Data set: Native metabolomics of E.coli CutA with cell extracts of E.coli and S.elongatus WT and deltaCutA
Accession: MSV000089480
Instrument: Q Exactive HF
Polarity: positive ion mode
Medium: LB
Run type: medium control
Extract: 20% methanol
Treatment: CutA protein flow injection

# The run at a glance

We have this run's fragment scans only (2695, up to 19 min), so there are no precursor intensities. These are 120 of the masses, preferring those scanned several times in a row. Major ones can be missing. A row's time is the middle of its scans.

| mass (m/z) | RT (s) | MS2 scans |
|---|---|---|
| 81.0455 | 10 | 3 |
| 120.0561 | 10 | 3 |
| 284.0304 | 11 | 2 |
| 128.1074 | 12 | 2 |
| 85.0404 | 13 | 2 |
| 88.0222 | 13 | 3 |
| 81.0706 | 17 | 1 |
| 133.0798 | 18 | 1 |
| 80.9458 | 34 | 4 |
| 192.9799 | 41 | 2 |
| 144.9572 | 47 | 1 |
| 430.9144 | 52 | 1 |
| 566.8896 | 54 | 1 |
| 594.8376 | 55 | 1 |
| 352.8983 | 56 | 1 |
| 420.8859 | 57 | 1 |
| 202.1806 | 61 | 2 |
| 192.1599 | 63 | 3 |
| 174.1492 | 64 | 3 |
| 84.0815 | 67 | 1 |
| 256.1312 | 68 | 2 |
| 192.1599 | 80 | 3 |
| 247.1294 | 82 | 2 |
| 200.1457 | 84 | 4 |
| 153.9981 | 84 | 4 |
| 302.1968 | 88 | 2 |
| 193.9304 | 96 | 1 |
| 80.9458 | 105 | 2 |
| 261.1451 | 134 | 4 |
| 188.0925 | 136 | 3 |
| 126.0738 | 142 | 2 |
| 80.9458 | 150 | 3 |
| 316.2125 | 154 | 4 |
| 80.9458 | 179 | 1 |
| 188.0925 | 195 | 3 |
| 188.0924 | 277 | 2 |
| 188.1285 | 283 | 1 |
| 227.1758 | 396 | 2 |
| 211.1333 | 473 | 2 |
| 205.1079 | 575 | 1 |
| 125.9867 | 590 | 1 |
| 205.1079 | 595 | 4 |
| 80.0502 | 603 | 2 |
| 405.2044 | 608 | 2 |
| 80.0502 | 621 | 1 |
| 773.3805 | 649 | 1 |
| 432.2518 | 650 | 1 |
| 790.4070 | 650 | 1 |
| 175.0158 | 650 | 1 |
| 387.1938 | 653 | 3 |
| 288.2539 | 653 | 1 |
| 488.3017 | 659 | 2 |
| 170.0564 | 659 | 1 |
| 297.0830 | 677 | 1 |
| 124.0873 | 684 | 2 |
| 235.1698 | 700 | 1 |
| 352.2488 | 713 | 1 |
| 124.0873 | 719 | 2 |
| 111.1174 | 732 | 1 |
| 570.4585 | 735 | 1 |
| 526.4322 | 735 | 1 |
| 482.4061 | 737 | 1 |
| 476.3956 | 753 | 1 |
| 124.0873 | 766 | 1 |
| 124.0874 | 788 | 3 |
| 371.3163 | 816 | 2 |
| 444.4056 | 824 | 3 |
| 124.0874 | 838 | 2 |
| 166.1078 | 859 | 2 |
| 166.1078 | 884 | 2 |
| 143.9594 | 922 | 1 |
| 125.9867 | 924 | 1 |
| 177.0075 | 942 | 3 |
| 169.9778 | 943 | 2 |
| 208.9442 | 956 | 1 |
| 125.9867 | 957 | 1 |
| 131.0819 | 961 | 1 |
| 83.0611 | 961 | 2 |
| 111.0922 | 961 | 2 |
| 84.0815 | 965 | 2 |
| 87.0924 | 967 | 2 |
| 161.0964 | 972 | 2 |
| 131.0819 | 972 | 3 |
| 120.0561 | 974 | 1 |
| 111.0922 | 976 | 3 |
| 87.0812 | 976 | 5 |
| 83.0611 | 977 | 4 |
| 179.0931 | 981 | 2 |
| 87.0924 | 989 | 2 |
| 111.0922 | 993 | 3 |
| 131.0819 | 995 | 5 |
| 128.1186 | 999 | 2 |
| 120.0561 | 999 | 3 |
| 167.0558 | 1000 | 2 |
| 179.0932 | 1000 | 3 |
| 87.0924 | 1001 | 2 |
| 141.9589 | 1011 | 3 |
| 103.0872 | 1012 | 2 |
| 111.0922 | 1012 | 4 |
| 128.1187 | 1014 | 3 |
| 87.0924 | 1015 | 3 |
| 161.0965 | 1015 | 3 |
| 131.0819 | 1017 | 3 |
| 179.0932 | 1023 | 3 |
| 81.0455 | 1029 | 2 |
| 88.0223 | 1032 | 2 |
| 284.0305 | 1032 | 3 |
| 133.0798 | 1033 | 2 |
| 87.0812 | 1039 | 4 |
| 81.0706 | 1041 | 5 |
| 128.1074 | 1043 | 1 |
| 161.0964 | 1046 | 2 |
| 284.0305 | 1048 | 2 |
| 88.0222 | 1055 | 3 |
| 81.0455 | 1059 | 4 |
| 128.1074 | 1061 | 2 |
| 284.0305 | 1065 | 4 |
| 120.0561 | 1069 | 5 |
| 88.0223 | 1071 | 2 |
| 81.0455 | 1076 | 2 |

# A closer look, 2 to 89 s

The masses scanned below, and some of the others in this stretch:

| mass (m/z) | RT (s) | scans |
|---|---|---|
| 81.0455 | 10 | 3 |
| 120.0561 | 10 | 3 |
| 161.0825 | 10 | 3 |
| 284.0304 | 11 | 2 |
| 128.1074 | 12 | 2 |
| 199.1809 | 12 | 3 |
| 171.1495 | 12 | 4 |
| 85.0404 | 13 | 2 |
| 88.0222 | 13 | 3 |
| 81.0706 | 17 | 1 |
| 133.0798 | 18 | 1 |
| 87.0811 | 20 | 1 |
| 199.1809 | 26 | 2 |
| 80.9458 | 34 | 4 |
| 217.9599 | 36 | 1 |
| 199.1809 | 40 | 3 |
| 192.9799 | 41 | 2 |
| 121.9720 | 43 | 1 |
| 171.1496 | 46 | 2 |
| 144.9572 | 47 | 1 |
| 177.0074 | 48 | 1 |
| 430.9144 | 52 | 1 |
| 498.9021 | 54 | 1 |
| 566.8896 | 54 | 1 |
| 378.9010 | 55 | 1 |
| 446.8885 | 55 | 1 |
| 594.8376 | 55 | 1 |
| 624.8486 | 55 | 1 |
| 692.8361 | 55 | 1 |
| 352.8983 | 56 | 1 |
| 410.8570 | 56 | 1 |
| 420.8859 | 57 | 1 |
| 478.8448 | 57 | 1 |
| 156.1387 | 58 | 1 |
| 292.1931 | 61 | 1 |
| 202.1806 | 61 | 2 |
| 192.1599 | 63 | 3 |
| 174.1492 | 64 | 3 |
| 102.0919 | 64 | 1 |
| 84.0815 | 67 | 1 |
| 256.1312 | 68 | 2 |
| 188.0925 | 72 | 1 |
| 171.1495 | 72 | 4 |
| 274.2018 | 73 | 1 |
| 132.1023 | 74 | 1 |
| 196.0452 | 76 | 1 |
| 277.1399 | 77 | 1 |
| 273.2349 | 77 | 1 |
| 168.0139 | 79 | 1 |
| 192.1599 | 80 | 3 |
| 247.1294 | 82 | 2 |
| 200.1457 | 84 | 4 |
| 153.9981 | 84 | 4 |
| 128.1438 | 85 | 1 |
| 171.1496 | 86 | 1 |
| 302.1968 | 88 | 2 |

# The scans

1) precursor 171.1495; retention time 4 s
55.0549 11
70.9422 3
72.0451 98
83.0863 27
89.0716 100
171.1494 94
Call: Ion C9H19N2O+, likely [M+H]+ of C9H18N2O; structure open. (p = 0.91).
Chance of each structure for C9H18N2O [M+H]+: 3-Cyclohexyl-1,1-dimethylurea, CN(C)C(=O)NC1CCCCC1, p=0.28 | something else, p=0.72
Annotated peaks: m/z 55.0549 C4H7+ | m/z 72.0451 C3H6NO+ | m/z 83.0863 C6H11+ | m/z 89.0716 C3H9N2O+ | m/z 171.1494 C9H19N2O+ precursor

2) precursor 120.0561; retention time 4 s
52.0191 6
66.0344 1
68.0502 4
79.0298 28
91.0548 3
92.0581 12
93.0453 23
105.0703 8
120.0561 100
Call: The ion is C6H6N3+. (p = 1.00).
Annotated peaks: m/z 52.0191 C3H2N+ | m/z 79.0298 C4H3N2+ | m/z 93.0453 C5H5N2+ | m/z 120.0561 C6H6N3+ precursor

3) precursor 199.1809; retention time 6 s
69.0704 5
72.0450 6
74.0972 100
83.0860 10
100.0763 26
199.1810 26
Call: Ion C11H23N2O+, likely [M+H]+ of C11H22N2O; structure open. (p = 0.96).
Chance of each structure for C11H22N2O [M+H]+: 3-cyclohexyl-1,1-diethylurea, CCN(CC)C(=O)NC1CCCCC1, p=0.20 | something else, p=0.80
Annotated peaks: m/z 69.0704 C5H9+ | m/z 72.0450 C3H6NO+ | m/z 74.0972 C4H12N+ | m/z 83.0860 C6H11+ | m/z 100.0763 C5H10NO+ | m/z 199.1810 C11H23N2O+ precursor

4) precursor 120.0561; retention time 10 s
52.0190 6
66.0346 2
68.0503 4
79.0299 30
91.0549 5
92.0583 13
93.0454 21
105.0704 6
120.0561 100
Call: The ion is C6H6N3+. (p = 1.00).
Annotated peaks: m/z 52.0190 C3H2N+ | m/z 66.0346 C4H4N+ | m/z 79.0299 C4H3N2+ | m/z 93.0454 C5H5N2+ | m/z 120.0561 C6H6N3+ precursor

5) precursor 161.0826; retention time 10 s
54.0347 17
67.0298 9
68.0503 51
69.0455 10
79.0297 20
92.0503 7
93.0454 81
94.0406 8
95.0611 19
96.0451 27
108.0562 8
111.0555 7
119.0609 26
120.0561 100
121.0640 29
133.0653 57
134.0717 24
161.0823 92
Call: The ion is C8H9N4+. (p = 1.00).
Annotated peaks: m/z 54.0347 C3H4N+ | m/z 67.0298 C3H3N2+ | m/z 68.0503 C4H6N+ | m/z 69.0455 C3H5N2+ | m/z 79.0297 C4H3N2+ | m/z 92.0503 C6H6N+ | m/z 93.0454 C5H5N2+ | m/z 94.0406 C4H4N3+ | m/z 95.0611 C5H7N2+ | m/z 108.0562 C5H6N3+ | m/z 119.0609 C7H7N2+ | m/z 120.0561 C6H6N3+ | m/z 121.0640 C6H7N3+• | m/z 134.0717 C7H8N3+ | m/z 161.0823 C8H9N4+ precursor

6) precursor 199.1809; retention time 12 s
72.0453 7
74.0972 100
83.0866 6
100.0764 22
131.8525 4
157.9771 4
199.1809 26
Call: Ion C11H23N2O+, likely [M+H]+ of C11H22N2O; structure open. (p = 0.96). Class: Organic carbonic acids and derivatives.
Chance of each structure for C11H22N2O [M+H]+: 3-cyclohexyl-1,1-diethylurea, CCN(CC)C(=O)NC1CCCCC1, p=0.20 | something else, p=0.80
Annotated peaks: m/z 72.0453 C3H6NO+ | m/z 74.0972 C4H12N+ | m/z 83.0866 C6H11+ | m/z 100.0764 C5H10NO+ | m/z 199.1809 C11H23N2O+ precursor

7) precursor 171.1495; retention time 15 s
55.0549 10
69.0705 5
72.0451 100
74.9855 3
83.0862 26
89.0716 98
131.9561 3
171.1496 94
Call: Ion C9H19N2O+, likely [M+H]+ of C9H18N2O; structure open. (p = 0.90).
Chance of each structure for C9H18N2O [M+H]+: 3-Cyclohexyl-1,1-dimethylurea, CN(C)C(=O)NC1CCCCC1, p=0.28 | something else, p=0.72
Annotated peaks: m/z 55.0549 C4H7+ | m/z 69.0705 C5H9+ | m/z 72.0451 C3H6NO+ | m/z 83.0862 C6H11+ | m/z 89.0716 C3H9N2O+ | m/z 171.1496 C9H19N2O+ precursor

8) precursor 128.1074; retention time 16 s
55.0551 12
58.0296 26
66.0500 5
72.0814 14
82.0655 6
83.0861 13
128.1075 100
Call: The ion is C7H14NO+. (p = 0.97).
Annotated peaks: m/z 55.0551 C4H7+ | m/z 58.0296 C2H4NO+ | m/z 72.0814 C4H10N+ | m/z 82.0655 C5H8N+ | m/z 83.0861 C6H11+ | m/z 128.1075 C7H14NO+ precursor

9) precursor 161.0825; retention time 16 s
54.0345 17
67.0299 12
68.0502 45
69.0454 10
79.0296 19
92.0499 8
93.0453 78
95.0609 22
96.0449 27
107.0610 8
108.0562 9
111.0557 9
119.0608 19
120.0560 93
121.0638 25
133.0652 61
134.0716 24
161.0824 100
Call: The ion is C8H9N4+. (p = 1.00).
Annotated peaks: m/z 54.0345 C3H4N+ | m/z 67.0299 C3H3N2+ | m/z 68.0502 C4H6N+ | m/z 69.0454 C3H5N2+ | m/z 79.0296 C4H3N2+ | m/z 92.0499 C6H6N+ | m/z 93.0453 C5H5N2+ | m/z 95.0609 C5H7N2+ | m/z 107.0610 C6H7N2+ | m/z 108.0562 C5H6N3+ | m/z 119.0608 C7H7N2+ | m/z 120.0560 C6H6N3+ | m/z 121.0638 C6H7N3+• | m/z 134.0716 C7H8N3+ | m/z 161.0824 C8H9N4+ precursor

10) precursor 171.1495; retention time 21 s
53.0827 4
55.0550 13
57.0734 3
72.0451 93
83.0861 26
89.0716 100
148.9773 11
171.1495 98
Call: Ion C9H19N2O+, likely [M+H]+ of C9H18N2O; structure open. (p = 0.91).
Chance of each structure for C9H18N2O [M+H]+: 3-Cyclohexyl-1,1-dimethylurea, CN(C)C(=O)NC1CCCCC1, p=0.28 | something else, p=0.72
Annotated peaks: m/z 55.0550 C4H7+ | m/z 72.0451 C3H6NO+ | m/z 83.0861 C6H11+ | m/z 89.0716 C3H9N2O+ | m/z 171.1495 C9H19N2O+ precursor

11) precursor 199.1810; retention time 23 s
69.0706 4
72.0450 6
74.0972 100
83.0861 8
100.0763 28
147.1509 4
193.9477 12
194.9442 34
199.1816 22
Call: Ion C11H23N2O+, likely [M+H]+ of C11H22N2O; structure open. (p = 0.93). Class: Organic carbonic acids and derivatives.
Chance of each structure for C11H22N2O [M+H]+: 3-cyclohexyl-1,1-diethylurea, CCN(CC)C(=O)NC1CCCCC1, p=0.20 | something else, p=0.80
Annotated peaks: m/z 72.0450 C3H6NO+ | m/z 74.0972 C4H12N+ | m/z 83.0861 C6H11+ | m/z 100.0763 C5H10NO+ | m/z 199.1816 C11H23N2O+ precursor

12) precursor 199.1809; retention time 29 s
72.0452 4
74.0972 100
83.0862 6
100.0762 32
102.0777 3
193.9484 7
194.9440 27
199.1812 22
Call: Ion C11H23N2O+, likely [M+H]+ of C11H22N2O; structure open. (p = 0.94).
Chance of each structure for C11H22N2O [M+H]+: 3-cyclohexyl-1,1-diethylurea, CCN(CC)C(=O)NC1CCCCC1, p=0.20 | something else, p=0.80
Annotated peaks: m/z 72.0452 C3H6NO+ | m/z 74.0972 C4H12N+ | m/z 83.0862 C6H11+ | m/z 100.0762 C5H10NO+ | m/z 199.1812 C11H23N2O+ precursor

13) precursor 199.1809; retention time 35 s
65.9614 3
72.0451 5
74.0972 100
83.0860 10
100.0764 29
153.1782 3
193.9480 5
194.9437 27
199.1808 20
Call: Ion C11H23N2O+, likely [M+H]+ of C11H22N2O; structure open. (p = 0.93).
Chance of each structure for C11H22N2O [M+H]+: 3-cyclohexyl-1,1-diethylurea, CCN(CC)C(=O)NC1CCCCC1, p=0.20 | something else, p=0.80
Annotated peaks: m/z 72.0451 C3H6NO+ | m/z 74.0972 C4H12N+ | m/z 83.0860 C6H11+ | m/z 100.0764 C5H10NO+ | m/z 199.1808 C11H23N2O+ precursor

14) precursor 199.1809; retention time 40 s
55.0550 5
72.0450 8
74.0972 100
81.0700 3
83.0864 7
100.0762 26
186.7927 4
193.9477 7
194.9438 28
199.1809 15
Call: Ion C11H23N2O+, likely [M+H]+ of C11H22N2O; structure open. (p = 0.93).
Chance of each structure for C11H22N2O [M+H]+: 3-cyclohexyl-1,1-diethylurea, CCN(CC)C(=O)NC1CCCCC1, p=0.27 | something else, p=0.73
Annotated peaks: m/z 55.0550 C4H7+ | m/z 72.0450 C3H6NO+ | m/z 74.0972 C4H12N+ | m/z 83.0864 C6H11+ | m/z 100.0762 C5H10NO+ | m/z 199.1809 C11H23N2O+ precursor

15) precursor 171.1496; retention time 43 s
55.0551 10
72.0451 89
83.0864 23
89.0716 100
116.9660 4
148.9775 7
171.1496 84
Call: Ion C9H19N2O+, likely [M+H]+ of C9H18N2O; structure open. (p = 0.91).
Chance of each structure for C9H18N2O [M+H]+: 3-Cyclohexyl-1,1-dimethylurea, CN(C)C(=O)NC1CCCCC1, p=0.28 | something else, p=0.72
Annotated peaks: m/z 55.0551 C4H7+ | m/z 72.0451 C3H6NO+ | m/z 83.0864 C6H11+ | m/z 89.0716 C3H9N2O+ | m/z 171.1496 C9H19N2O+ precursor

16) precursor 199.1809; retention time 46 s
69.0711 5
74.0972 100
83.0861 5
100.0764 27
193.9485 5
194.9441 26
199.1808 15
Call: Ion C11H23N2O+, likely [M+H]+ of C11H22N2O; structure open. (p = 0.93).
Chance of each structure for C11H22N2O [M+H]+: 3-cyclohexyl-1,1-diethylurea, CCN(CC)C(=O)NC1CCCCC1, p=0.20 | something else, p=0.80
Annotated peaks: m/z 74.0972 C4H12N+ | m/z 83.0861 C6H11+ | m/z 100.0764 C5H10NO+ | m/z 199.1808 C11H23N2O+ precursor

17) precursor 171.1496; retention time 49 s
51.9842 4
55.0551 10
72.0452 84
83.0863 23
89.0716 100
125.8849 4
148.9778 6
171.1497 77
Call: Ion C9H19N2O+, likely [M+H]+ of C9H18N2O; structure open. (p = 0.91).
Chance of each structure for C9H18N2O [M+H]+: 3-Cyclohexyl-1,1-dimethylurea, CN(C)C(=O)NC1CCCCC1, p=0.28 | something else, p=0.72
Annotated peaks: m/z 55.0551 C4H7+ | m/z 72.0452 C3H6NO+ | m/z 83.0863 C6H11+ | m/z 89.0716 C3H9N2O+ | m/z 171.1497 C9H19N2O+ precursor

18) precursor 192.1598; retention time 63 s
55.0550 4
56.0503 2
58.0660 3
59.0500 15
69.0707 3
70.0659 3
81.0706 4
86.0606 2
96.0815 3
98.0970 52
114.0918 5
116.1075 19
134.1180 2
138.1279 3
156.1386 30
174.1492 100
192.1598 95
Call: C9H21NO3, seen as [M+H]+. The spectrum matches Triisopropanolamine, CC(O)CN(CC(C)O)CC(C)O (MSI level 2).
Annotated peaks: m/z 59.0500 C3H7O+ | m/z 81.0706 C6H9+ | m/z 96.0815 C6H10N+ | m/z 98.0970 C6H12N+ | m/z 114.0918 C6H12NO+ | m/z 116.1075 C6H14NO+ | m/z 138.1279 C9H16N+ | m/z 156.1386 C9H18NO+ | m/z 174.1492 C9H20NO2+ | m/z 192.1598 C9H22NO3+ precursor

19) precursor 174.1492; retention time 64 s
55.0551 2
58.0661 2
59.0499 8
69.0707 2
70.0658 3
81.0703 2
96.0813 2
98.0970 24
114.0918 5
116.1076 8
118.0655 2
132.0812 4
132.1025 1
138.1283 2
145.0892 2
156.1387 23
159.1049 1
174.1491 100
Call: Elutes with scan 18, and together they fit one molecule, C9H21NO3, as [M+H]+ there and [M+H-H2O]+ here. So this ion is probably C9H20NO2+.
Annotated peaks: m/z 55.0551 C4H7+ | m/z 58.0661 C3H8N+ | m/z 59.0499 C3H7O+ | m/z 69.0707 C5H9+ | m/z 70.0658 C4H8N+ | m/z 81.0703 C6H9+ | m/z 96.0813 C6H10N+ | m/z 98.0970 C6H12N+ | m/z 114.0918 C6H12NO+ | m/z 116.1076 C6H14NO+ | m/z 132.1025 C6H14NO2+ | m/z 138.1283 C9H16N+ | m/z 156.1387 C9H18NO+ | m/z 174.1491 C9H20NO2+ precursor

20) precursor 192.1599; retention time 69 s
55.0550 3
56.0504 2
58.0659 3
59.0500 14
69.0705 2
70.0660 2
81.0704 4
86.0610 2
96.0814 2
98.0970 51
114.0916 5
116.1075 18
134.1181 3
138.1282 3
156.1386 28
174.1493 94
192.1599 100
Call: [M+H]+, C9H21NO3, C(C(C)O)N(CC(C)O)CC(C)O, Triisopropanolamine [level 2].
Annotated peaks: m/z 59.0500 C3H7O+ | m/z 81.0704 C6H9+ | m/z 96.0814 C6H10N+ | m/z 98.0970 C6H12N+ | m/z 114.0916 C6H12NO+ | m/z 116.1075 C6H14NO+ | m/z 138.1282 C9H16N+ | m/z 156.1386 C9H18NO+ | m/z 174.1493 C9H20NO2+ | m/z 192.1599 C9H22NO3+ precursor

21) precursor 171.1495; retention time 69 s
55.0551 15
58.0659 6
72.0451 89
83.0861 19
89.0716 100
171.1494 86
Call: Ion C9H19N2O+, likely [M+H]+ of C9H18N2O; structure open. (p = 0.90).
Chance of each structure for C9H18N2O [M+H]+: 3-Cyclohexyl-1,1-dimethylurea, CN(C)C(=O)NC1CCCCC1, p=0.28 | something else, p=0.72
Annotated peaks: m/z 55.0551 C4H7+ | m/z 58.0659 C3H8N+ | m/z 72.0451 C3H6NO+ | m/z 83.0861 C6H11+ | m/z 89.0716 C3H9N2O+ | m/z 171.1494 C9H19N2O+ precursor

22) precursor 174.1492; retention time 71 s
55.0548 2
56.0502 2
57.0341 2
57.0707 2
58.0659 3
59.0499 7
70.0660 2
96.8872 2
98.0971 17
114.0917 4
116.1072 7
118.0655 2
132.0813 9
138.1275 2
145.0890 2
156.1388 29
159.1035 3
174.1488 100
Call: Appears at about the same time as scan 18, and the two masses fit one molecule, C9H21NO3, as [M+H]+ there and [M+H-H2O]+ here. That would make the ion C9H20NO2+.
Annotated peaks: m/z 55.0548 C4H7+ | m/z 56.0502 C3H6N+ | m/z 57.0341 C3H5O+ | m/z 57.0707 C4H9+ | m/z 58.0659 C3H8N+ | m/z 59.0499 C3H7O+ | m/z 70.0660 C4H8N+ | m/z 98.0971 C6H12N+ | m/z 114.0917 C6H12NO+ | m/z 116.1072 C6H14NO+ | m/z 138.1275 C9H16N+ | m/z 156.1388 C9H18NO+ | m/z 174.1488 C9H20NO2+ precursor

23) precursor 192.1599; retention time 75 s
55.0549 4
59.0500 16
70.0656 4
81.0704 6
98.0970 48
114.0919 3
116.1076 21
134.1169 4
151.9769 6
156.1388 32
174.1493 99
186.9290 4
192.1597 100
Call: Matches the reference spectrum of Triisopropanolamine. Formula C9H21NO3, ion [M+H]+, structure CC(O)CN(CC(C)O)CC(C)O.
Annotated peaks: m/z 59.0500 C3H7O+ | m/z 81.0704 C6H9+ | m/z 98.0970 C6H12N+ | m/z 114.0919 C6H12NO+ | m/z 116.1076 C6H14NO+ | m/z 156.1388 C9H18NO+ | m/z 174.1493 C9H20NO2+ | m/z 192.1597 C9H22NO3+ precursor

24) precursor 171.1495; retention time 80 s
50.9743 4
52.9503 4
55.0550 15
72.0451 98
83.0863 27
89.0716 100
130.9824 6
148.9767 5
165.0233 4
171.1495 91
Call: Ion C9H19N2O+, likely [M+H]+ of C9H18N2O; structure open. (p = 0.90).
Chance of each structure for C9H18N2O [M+H]+: 3-Cyclohexyl-1,1-dimethylurea, CN(C)C(=O)NC1CCCCC1, p=0.28 | something else, p=0.72
Annotated peaks: m/z 55.0550 C4H7+ | m/z 72.0451 C3H6NO+ | m/z 83.0863 C6H11+ | m/z 89.0716 C3H9N2O+ | m/z 171.1495 C9H19N2O+ precursor

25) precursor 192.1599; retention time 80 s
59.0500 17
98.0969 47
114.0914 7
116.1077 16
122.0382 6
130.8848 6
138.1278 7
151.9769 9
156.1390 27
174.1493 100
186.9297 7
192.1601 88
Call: [M+H]+, C9H21NO3, CC(O)CN(CC(C)O)CC(C)O, Triisopropanolamine [level 2].
Annotated peaks: m/z 59.0500 C3H7O+ | m/z 98.0969 C6H12N+ | m/z 114.0914 C6H12NO+ | m/z 116.1077 C6H14NO+ | m/z 138.1278 C9H16N+ | m/z 156.1390 C9H18NO+ | m/z 174.1493 C9H20NO2+ | m/z 192.1601 C9H22NO3+ precursor

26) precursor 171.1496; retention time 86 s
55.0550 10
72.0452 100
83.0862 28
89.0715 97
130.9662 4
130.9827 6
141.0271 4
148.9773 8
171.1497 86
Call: Ion C9H19N2O+, likely [M+H]+ of C9H18N2O; structure open. (p = 0.90).
Chance of each structure for C9H18N2O [M+H]+: 3-Cyclohexyl-1,1-dimethylurea, CN(C)C(=O)NC1CCCCC1, p=0.28 | something else, p=0.72
Annotated peaks: m/z 55.0550 C4H7+ | m/z 72.0452 C3H6NO+ | m/z 83.0862 C6H11+ | m/z 89.0715 C3H9N2O+ | m/z 171.1497 C9H19N2O+ precursor

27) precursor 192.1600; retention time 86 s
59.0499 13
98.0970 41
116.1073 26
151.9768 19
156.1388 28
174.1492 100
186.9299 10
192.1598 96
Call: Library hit: Triisopropanolamine; C9H21NO3; [M+H]+; CC(O)CN(CC(C)O)CC(C)O. Isomers are not excluded.
Annotated peaks: m/z 59.0499 C3H7O+ | m/z 98.0970 C6H12N+ | m/z 116.1073 C6H14NO+ | m/z 156.1388 C9H18NO+ | m/z 174.1492 C9H20NO2+ | m/z 192.1598 C9H22NO3+ precursor

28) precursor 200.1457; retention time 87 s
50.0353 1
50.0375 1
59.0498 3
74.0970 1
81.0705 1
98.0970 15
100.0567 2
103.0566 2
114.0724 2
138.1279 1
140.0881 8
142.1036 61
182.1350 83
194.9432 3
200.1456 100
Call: Neutral formula C9H18BNO3 ([M+H]+); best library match Triisopropanolamine borate, SMILES CC1CN2CC(C)OB(O1)OC(C)C2.

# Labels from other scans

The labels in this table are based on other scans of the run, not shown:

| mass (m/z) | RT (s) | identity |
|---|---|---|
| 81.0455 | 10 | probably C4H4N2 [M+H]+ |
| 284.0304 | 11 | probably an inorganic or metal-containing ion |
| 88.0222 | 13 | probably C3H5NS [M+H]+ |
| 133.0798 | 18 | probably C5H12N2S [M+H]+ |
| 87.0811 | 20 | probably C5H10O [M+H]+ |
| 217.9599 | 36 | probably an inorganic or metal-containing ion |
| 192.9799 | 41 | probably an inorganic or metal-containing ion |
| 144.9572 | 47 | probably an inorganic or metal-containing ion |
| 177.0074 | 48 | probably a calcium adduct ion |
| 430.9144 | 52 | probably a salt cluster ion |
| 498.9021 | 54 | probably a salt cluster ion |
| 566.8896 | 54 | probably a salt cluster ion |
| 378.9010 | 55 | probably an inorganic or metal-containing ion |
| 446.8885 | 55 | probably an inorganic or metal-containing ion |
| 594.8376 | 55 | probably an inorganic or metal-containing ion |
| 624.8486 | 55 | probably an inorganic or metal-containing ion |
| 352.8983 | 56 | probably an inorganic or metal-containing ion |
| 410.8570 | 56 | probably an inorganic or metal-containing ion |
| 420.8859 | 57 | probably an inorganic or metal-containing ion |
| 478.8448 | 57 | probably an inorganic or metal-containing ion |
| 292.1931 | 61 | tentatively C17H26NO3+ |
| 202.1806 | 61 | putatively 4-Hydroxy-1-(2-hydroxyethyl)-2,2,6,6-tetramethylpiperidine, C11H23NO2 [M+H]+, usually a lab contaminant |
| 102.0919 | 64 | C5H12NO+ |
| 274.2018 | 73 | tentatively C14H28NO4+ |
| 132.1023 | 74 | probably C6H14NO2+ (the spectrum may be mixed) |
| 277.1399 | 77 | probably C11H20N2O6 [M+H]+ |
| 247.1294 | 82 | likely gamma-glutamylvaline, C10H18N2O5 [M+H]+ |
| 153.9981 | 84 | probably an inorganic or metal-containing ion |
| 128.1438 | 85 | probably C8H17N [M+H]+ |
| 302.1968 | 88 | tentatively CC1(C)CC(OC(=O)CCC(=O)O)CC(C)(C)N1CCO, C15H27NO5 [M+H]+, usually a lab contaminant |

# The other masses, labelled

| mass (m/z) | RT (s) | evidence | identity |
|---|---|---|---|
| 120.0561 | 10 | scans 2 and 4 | C6H6N3+ |
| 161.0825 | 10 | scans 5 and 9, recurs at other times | C8H9N4+ (perhaps background, or a peak's tail) |
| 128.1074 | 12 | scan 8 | C7H14NO+ |
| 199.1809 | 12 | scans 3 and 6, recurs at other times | probably C11H22N2O [M+H]+ (perhaps background, or a peak's tail) |
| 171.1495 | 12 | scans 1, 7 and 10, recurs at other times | probably C9H18N2O [M+H]+ (perhaps background, or a peak's tail) |
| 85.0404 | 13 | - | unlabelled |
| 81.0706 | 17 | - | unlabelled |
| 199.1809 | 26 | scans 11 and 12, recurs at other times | probably C11H22N2O [M+H]+ (perhaps background, or a peak's tail) |
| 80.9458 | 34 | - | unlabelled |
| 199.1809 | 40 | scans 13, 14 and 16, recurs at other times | probably C11H22N2O [M+H]+ (perhaps background, or a peak's tail) |
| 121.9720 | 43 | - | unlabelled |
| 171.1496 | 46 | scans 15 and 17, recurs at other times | probably C9H18N2O [M+H]+ (perhaps background, or a peak's tail) |
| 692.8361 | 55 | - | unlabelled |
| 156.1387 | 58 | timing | probably [M+H-2H2O]+ of the molecule that gives 192.1599 (putatively Triisopropanolamine), usually a lab contaminant |
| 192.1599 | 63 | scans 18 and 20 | putatively Triisopropanolamine, C9H21NO3 [M+H]+, usually a lab contaminant |
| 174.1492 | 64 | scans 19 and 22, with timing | probably [M+H-H2O]+ of the molecule that gives 192.1599 (putatively Triisopropanolamine), usually a lab contaminant |
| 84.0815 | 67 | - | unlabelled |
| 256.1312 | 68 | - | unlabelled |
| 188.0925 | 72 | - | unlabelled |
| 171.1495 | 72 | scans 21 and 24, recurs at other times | probably C9H18N2O [M+H]+ (perhaps background, or a peak's tail) |
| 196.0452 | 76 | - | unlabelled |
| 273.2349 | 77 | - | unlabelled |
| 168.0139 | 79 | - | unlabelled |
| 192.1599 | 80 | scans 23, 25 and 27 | putatively Triisopropanolamine, C9H21NO3 [M+H]+, usually a lab contaminant |
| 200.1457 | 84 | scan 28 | putatively Triisopropanolamine borate, C9H18BNO3 [M+H]+, usually a lab contaminant |
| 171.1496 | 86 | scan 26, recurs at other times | probably C9H18N2O [M+H]+ (perhaps background, or a peak's tail) |

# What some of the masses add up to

- At 63 s, 3 masses probably come from one molecule, putatively Triisopropanolamine (C9H21NO3), usually a lab contaminant: 192.1599 [M+H]+, 174.1492 [M+H-H2O]+ and 156.1387 [M+H-2H2O]+.